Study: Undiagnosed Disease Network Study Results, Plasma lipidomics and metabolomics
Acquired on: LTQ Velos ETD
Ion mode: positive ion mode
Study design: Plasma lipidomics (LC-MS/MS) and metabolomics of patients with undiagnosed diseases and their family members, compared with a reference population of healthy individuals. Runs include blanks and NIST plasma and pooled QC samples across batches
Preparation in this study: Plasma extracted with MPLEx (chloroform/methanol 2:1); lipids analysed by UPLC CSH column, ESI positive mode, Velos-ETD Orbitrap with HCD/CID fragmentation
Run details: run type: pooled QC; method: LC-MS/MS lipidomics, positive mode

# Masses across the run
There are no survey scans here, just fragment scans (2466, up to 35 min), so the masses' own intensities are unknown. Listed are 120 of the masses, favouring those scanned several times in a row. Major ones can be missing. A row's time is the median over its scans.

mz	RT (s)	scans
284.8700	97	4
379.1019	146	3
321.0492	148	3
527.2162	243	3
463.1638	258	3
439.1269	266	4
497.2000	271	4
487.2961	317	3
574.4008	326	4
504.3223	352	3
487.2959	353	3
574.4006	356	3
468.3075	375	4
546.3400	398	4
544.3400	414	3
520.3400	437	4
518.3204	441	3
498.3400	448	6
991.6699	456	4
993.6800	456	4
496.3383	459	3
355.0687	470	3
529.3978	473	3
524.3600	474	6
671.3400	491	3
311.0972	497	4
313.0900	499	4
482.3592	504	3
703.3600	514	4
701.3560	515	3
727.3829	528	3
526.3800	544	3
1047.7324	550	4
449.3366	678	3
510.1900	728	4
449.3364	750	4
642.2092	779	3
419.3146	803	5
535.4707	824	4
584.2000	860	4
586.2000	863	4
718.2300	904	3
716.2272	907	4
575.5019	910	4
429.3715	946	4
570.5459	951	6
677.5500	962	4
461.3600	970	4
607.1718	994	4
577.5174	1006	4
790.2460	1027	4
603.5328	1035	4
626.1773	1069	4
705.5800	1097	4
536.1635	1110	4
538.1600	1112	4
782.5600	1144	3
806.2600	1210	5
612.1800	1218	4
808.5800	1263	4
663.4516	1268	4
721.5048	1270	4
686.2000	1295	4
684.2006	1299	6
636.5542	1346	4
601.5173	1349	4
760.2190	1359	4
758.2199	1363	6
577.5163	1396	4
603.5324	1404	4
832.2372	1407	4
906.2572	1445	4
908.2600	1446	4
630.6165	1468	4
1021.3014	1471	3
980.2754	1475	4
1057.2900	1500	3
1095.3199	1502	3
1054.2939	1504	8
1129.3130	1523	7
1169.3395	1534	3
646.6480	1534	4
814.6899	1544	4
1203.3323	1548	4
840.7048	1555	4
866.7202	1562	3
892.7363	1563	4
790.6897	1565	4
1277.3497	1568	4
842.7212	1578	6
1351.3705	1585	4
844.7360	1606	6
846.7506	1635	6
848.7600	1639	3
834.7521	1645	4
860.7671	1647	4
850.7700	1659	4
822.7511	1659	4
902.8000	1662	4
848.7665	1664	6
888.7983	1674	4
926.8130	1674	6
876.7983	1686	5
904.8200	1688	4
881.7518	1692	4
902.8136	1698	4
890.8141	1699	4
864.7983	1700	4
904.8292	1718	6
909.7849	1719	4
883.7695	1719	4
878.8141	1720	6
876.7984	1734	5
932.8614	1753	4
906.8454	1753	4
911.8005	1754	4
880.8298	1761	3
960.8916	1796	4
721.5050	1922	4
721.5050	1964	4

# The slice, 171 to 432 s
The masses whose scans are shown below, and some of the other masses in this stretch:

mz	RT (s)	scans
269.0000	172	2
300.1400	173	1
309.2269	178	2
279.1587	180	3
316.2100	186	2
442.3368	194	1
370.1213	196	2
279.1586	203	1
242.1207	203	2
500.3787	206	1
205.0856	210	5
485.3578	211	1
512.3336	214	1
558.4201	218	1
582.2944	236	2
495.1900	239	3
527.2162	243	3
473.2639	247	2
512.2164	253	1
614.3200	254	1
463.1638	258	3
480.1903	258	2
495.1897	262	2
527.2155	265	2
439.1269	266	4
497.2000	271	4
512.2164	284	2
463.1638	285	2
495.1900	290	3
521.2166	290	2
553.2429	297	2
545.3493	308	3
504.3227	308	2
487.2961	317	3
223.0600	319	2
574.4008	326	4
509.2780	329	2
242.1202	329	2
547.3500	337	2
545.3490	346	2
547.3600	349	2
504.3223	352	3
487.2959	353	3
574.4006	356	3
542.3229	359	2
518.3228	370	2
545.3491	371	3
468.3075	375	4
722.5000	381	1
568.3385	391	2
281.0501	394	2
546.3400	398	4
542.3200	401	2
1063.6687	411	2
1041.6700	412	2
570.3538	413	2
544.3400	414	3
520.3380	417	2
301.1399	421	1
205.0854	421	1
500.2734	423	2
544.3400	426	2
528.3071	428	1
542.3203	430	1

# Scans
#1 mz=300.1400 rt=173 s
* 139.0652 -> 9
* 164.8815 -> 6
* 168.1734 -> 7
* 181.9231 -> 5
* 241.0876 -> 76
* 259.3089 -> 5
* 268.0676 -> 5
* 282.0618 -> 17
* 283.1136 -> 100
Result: Ion formula probably C10H18N7O4+. Confidence 0.66.
Annotated peaks:
  283.1136 = C10H15N6O4+ (NH3 lost)

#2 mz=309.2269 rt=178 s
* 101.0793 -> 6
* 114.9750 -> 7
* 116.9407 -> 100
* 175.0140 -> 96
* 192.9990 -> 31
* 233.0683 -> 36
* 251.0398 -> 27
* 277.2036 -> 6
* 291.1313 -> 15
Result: The ion is C15H33O6+. This scan alone may not settle the call. Some main peaks are unassigned, so the spectrum may be mixed.

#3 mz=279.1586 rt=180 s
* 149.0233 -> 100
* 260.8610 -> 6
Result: C16H23O4+; most likely C16H22O4 as [M+H]+. No structure assigned. Confidence 0.87. Class: Benzene and substituted derivatives.
Annotated peaks:
  149.0233 = C8H5O3+ (C8H18O lost)

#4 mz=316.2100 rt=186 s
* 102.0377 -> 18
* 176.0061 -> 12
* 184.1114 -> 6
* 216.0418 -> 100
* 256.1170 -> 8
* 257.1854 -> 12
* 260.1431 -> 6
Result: The ion is C16H30NO5+. This scan alone may not settle the call. Some main peaks are unassigned, so the spectrum may be mixed.

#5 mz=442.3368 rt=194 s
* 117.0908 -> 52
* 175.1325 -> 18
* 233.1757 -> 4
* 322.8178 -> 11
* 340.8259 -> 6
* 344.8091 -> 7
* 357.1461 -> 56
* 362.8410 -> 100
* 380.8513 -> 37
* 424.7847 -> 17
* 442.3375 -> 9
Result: Ion formula probably C21H48NO8+. Some main peaks are unassigned, so the spectrum may be mixed.

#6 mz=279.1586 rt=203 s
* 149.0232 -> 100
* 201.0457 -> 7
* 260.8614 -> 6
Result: C16H23O4+; most likely C16H22O4 as [M+H]+. No structure assigned. Confidence 0.96. Class: Benzene and substituted derivatives.
Annotated peaks:
  149.0232 = C8H5O3+ (C8H18O lost)

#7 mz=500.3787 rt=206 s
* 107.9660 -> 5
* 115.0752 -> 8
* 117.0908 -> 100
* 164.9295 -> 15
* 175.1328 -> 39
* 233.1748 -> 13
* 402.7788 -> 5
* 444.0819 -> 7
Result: [M+NH4]+ of C24H50O9; best candidate, uncertain: PPG (8), CC(O)COC(C)COC(C)COC(C)COC(C)COC(C)COC(C)COC(C)CO. This scan alone may not settle the call. Confidence 0.55.
Ranked candidates for C24H50O9 [M+NH4]+:
  0.55 PPG (8), CC(O)COC(C)COC(C)COC(C)COC(C)COC(C)COC(C)COC(C)CO
  0.03 OCCCOCCCOCCCOCCCOCCCOCCCOCCCOCCCO
  0.03 CC(O)COC(C)COC(C)COC(C)COCC(C)OCC(C)OCC(C)OCC(C)O
  0.39 not listed
Annotated peaks:
  233.1748 = C12H25O4+
  175.1328 = C9H19O3+
  117.0908 = C6H13O2+
  115.0752 = C6H11O2+

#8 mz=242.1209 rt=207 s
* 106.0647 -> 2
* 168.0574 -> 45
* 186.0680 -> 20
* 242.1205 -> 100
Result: Ion formula probably C12H20NO2S+. This scan alone may not settle the call.

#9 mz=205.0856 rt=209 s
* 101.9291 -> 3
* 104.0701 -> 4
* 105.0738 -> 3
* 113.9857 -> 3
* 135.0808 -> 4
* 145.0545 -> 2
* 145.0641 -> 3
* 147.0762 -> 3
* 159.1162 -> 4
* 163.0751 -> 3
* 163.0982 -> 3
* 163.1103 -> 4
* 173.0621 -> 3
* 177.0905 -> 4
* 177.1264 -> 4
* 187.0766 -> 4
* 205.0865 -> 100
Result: Ion formula probably C12H13O3+. This scan alone may not settle the call.

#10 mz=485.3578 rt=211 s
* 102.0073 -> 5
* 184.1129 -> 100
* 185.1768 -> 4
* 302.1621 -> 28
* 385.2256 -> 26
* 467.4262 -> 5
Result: Ion formula probably C26H49N2O6+. This scan alone may not settle the call.

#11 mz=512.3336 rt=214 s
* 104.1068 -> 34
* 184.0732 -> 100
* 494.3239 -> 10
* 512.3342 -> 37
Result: A weak lead: LPC 16:0;O, C24H50NO8P, [M+H]+. Confidence 0.99.
Annotated peaks:
  512.3342 = C24H51NO8P+ precursor
  494.3239 = C24H49NO7P+ (H2O lost)
  184.0732 = C5H15NO4P+
  104.1068 = C5H14NO+

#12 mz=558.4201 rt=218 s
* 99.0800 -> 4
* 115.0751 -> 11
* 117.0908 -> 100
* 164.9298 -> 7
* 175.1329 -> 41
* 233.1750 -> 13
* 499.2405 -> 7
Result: [M+NH4]+ of C27H56O10; best candidate, uncertain: PPG (9), CC(O)COC(C)COC(C)COC(C)COC(C)COC(C)COC(C)COC(C)COC(C)CO. Confidence 0.66. Class: Organooxygen compounds.
Ranked candidates for C27H56O10 [M+NH4]+:
  0.66 PPG (9), CC(O)COC(C)COC(C)COC(C)COC(C)COC(C)COC(C)COC(C)COC(C)CO
  0.34 not listed
Annotated peaks:
  233.1750 = C12H25O4+
  175.1329 = C9H19O3+
  117.0908 = C6H13O2+
  115.0751 = C6H11O2+
  99.0800 = C6H11O+

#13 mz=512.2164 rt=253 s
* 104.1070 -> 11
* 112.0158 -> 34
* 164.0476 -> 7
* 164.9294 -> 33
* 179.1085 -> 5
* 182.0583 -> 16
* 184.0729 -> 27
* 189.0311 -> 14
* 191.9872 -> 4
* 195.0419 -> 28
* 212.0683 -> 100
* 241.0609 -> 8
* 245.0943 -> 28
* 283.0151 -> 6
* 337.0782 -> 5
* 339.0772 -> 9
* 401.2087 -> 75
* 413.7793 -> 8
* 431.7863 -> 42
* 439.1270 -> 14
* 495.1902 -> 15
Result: Losses from the precursor: NH3 to 495.1902. By mass alone: 104.1070 C5H14NO+. No confident formula. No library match.

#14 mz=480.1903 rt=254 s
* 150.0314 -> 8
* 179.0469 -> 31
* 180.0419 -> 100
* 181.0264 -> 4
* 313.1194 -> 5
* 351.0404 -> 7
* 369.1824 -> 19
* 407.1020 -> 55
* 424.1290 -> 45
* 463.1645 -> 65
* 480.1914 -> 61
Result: Losses from the precursor: NH3 to 463.1645, C4H8 to 424.1290. Ranked ion formulas (unconfirmed): C29H26N3O4+, score 0.87. Assuming C29H26N3O4+: peaks explained: 463.1645 C29H23N2O4+, 424.1290 C25H18N3O4+, 407.1020 C25H15N2O4+. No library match.

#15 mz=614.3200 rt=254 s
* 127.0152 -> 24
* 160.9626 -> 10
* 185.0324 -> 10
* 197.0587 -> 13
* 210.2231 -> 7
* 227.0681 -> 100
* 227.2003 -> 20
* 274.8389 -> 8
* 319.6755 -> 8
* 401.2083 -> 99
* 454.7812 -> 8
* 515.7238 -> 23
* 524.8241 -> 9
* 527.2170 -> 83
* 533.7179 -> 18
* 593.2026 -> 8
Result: Ranked ion formulas (unconfirmed): C27H54NO10P2+, score 0.26; C32H50NNaO7P+, score 0.23; C34H49NO7P+, score 0.09. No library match.

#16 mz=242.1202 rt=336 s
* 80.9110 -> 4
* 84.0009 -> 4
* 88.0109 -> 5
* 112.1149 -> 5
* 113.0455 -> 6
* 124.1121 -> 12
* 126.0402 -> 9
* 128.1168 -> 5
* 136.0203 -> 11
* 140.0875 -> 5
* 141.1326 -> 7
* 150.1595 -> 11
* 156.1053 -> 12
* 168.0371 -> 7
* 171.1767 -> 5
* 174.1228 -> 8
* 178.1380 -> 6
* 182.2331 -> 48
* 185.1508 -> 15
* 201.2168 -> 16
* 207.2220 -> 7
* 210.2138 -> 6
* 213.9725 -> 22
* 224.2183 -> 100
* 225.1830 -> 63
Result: Ion formula probably C12H20NO2S+. This scan alone may not settle the call. Some main peaks are unassigned, so the spectrum may be mixed.

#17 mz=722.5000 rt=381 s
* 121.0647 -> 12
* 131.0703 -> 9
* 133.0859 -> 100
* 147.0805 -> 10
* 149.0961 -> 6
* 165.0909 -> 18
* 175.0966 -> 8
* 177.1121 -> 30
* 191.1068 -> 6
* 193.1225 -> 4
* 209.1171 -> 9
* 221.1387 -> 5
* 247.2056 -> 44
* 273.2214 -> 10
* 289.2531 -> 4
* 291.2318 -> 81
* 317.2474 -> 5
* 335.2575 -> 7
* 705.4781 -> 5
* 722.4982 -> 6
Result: Tentatively CCCCCCCCCc1ccc(OCCOCCOCCOCCOCCOCCOCCOCCOCCOCCOCCO)cc1 or a related isomer (C37H68O12, [M+NH4]+). Confidence 0.53.
Ranked candidates for C37H68O12 [M+NH4]+:
  0.39 CCCCCCCCCc1ccc(OCCOCCOCCOCCOCCOCCOCCOCCOCCOCCOCCO)cc1
  0.05 CCCCCCC(C)(C)c1ccc(OCCOCCOCCOCCOCCOCCOCCOCCOCCOCCOCCO)cc1
  0.05 CCC(C)CCC(CC)c1ccc(OCCOCCOCCOCCOCCOCCOCCOCCOCCOCCOCCO)cc1
  0.04 CCCCCC(C)(CC)c1ccc(OCCOCCOCCOCCOCCOCCOCCOCCOCCOCCOCCO)cc1
  0.47 not listed
Annotated peaks:
  722.4982 = C37H72NO12+ precursor
  705.4781 = C37H69O12+ (NH3 lost)
  335.2575 = C21H35O3+
  317.2474 = C21H33O2+
  291.2318 = C19H31O2+
  289.2531 = C20H33O+
  273.2214 = C19H29O+
  247.2056 = C17H27O+
  221.1387 = C10H21O5+
  209.1171 = C12H17O3+
  193.1225 = C12H17O2+
  191.1068 = C12H15O2+
  177.1121 = C8H17O4+
  175.0966 = C8H15O4+
  165.0909 = C10H13O2+
  149.0961 = C10H13O+
  147.0805 = C10H11O+
  133.0859 = C6H13O3+
  131.0703 = C6H11O3+
  121.0647 = C8H9O+

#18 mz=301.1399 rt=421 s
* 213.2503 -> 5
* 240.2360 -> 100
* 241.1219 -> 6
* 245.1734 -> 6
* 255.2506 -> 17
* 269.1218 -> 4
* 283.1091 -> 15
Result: The ion is C16H22NaO4+. This ion alone may not settle the call.

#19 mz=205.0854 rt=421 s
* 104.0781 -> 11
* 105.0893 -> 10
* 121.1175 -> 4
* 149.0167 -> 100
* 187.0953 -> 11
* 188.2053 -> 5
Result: Ion formula probably C12H13O3+. This scan alone may not settle the call. Some main peaks are unassigned, so the spectrum may be mixed.

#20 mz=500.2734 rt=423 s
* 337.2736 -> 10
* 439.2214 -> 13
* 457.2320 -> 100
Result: A weak lead: LPE 18:2, C23H44NO7P, [M+Na]+. Confidence 0.53.
Annotated peaks:
  457.2320 = C21H39NaO7P+ (C2H5N lost)
  439.2214 = C21H37NaO6P+ (C2H7NO lost)
  337.2736 = C21H37O3+ (C2H7NNaO4P lost)

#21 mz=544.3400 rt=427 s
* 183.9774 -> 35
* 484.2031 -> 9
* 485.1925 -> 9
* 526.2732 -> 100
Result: The ion is C28H51NO7P+. This scan alone may not settle the call. Some main peaks are unassigned, so the spectrum may be mixed.

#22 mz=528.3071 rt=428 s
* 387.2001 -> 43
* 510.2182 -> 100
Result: Ion formula probably C27H47NO7P+. This scan alone may not settle the call. Some main peaks are unassigned, so the spectrum may be mixed.

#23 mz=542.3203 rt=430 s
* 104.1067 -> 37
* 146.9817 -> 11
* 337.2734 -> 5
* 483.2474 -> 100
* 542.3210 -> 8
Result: C26H50NNaO7P+; most likely C26H50NO7P as [M+Na]+. No structure assigned. Confidence 0.97. Class: Glycerophospholipids.
Annotated peaks:
  542.3210 = C26H50NNaO7P+ precursor
  483.2474 = C23H41NaO7P+ (C3H9N lost)
  337.2734 = C21H37O3+
  146.9817 = C2H5NaO4P+
  104.1067 = C5H14NO+

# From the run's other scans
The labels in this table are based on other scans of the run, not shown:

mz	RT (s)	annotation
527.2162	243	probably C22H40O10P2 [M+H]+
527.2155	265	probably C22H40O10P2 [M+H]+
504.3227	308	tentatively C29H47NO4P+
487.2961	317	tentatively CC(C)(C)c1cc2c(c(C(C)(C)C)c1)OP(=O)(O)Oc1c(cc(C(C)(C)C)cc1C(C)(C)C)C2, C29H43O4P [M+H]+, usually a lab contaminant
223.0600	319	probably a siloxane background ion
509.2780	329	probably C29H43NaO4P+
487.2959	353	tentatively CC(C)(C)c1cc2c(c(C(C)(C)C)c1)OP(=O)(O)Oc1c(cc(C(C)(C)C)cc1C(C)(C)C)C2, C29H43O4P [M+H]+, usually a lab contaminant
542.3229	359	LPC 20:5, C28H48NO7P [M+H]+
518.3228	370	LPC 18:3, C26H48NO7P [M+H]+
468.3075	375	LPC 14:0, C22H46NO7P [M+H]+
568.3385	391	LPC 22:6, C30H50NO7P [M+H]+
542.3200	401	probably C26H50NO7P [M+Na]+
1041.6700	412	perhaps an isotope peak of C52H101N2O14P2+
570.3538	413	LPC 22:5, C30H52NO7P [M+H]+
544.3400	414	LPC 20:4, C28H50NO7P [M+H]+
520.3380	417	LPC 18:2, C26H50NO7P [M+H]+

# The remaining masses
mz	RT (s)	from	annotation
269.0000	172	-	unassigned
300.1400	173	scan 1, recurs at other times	tentatively C10H18N7O4+ (perhaps background, or a peak's tail)
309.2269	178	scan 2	probably C15H33O6+ (the spectrum may be mixed)
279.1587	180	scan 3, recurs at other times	probably C16H22O4 [M+H]+ (perhaps background, or a peak's tail)
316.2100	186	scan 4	probably C16H30NO5+ (the spectrum may be mixed)
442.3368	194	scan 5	tentatively C21H48NO8+ (the spectrum may be mixed)
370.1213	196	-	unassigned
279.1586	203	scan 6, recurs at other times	probably C16H22O4 [M+H]+ (perhaps background, or a peak's tail)
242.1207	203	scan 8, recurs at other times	tentatively C12H20NO2S+ (perhaps background, or a peak's tail)
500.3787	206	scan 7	tentatively PPG (8), C24H50O9 [M+NH4]+, usually a lab contaminant
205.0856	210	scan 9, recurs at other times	tentatively C12H13O3+ (perhaps background, or a peak's tail)
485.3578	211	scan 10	tentatively C26H49N2O6+
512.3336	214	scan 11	tentatively LPC 16:0;O, C24H50NO8P [M+H]+
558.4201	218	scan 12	tentatively PPG (9), C27H56O10 [M+NH4]+, usually a lab contaminant
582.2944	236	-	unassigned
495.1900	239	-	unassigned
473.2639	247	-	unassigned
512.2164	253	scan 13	unassigned
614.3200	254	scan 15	unassigned
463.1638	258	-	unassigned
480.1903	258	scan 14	unassigned
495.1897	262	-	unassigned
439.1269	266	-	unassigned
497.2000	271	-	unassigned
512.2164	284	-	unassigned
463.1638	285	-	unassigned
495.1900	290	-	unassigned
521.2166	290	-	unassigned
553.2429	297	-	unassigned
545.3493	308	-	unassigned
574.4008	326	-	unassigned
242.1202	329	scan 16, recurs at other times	tentatively C12H20NO2S+ (the spectrum may be mixed) (perhaps background, or a peak's tail)
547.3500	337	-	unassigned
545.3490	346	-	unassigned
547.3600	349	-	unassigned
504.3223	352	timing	probably [M+NH4]+ of the molecule that gives 487.2959 (C29H43O4P), usually a lab contaminant
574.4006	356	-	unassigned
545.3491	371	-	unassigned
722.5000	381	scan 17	tentatively CCCCCCCCCc1ccc(OCCOCCOCCOCCOCCOCCOCCOCCOCCOCCOCCO)cc1 or an isomer, C37H68O12 [M+NH4]+, usually a lab contaminant
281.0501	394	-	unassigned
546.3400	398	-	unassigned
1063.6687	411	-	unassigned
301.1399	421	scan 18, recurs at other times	probably C16H22NaO4+ (perhaps background, or a peak's tail)
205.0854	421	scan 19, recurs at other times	tentatively C12H13O3+ (the spectrum may be mixed) (perhaps background, or a peak's tail)
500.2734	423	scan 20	tentatively LPE 18:2, C23H44NO7P [M+Na]+
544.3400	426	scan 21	probably C28H51NO7P+ (the spectrum may be mixed)
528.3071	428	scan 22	tentatively C27H47NO7P+ (the spectrum may be mixed)
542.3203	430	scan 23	probably C26H50NO7P [M+Na]+

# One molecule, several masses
- At 353 s, 2 masses probably come from one molecule, tentatively CC(C)(C)c1cc2c(c(C(C)(C)C)c1)OP(=O)(O)Oc1c(cc(C(C)(C)C)cc1C(C)(C)C)C2 (C29H43O4P), usually a lab contaminant: 487.2959 [M+H]+ and 504.3223 [M+NH4]+.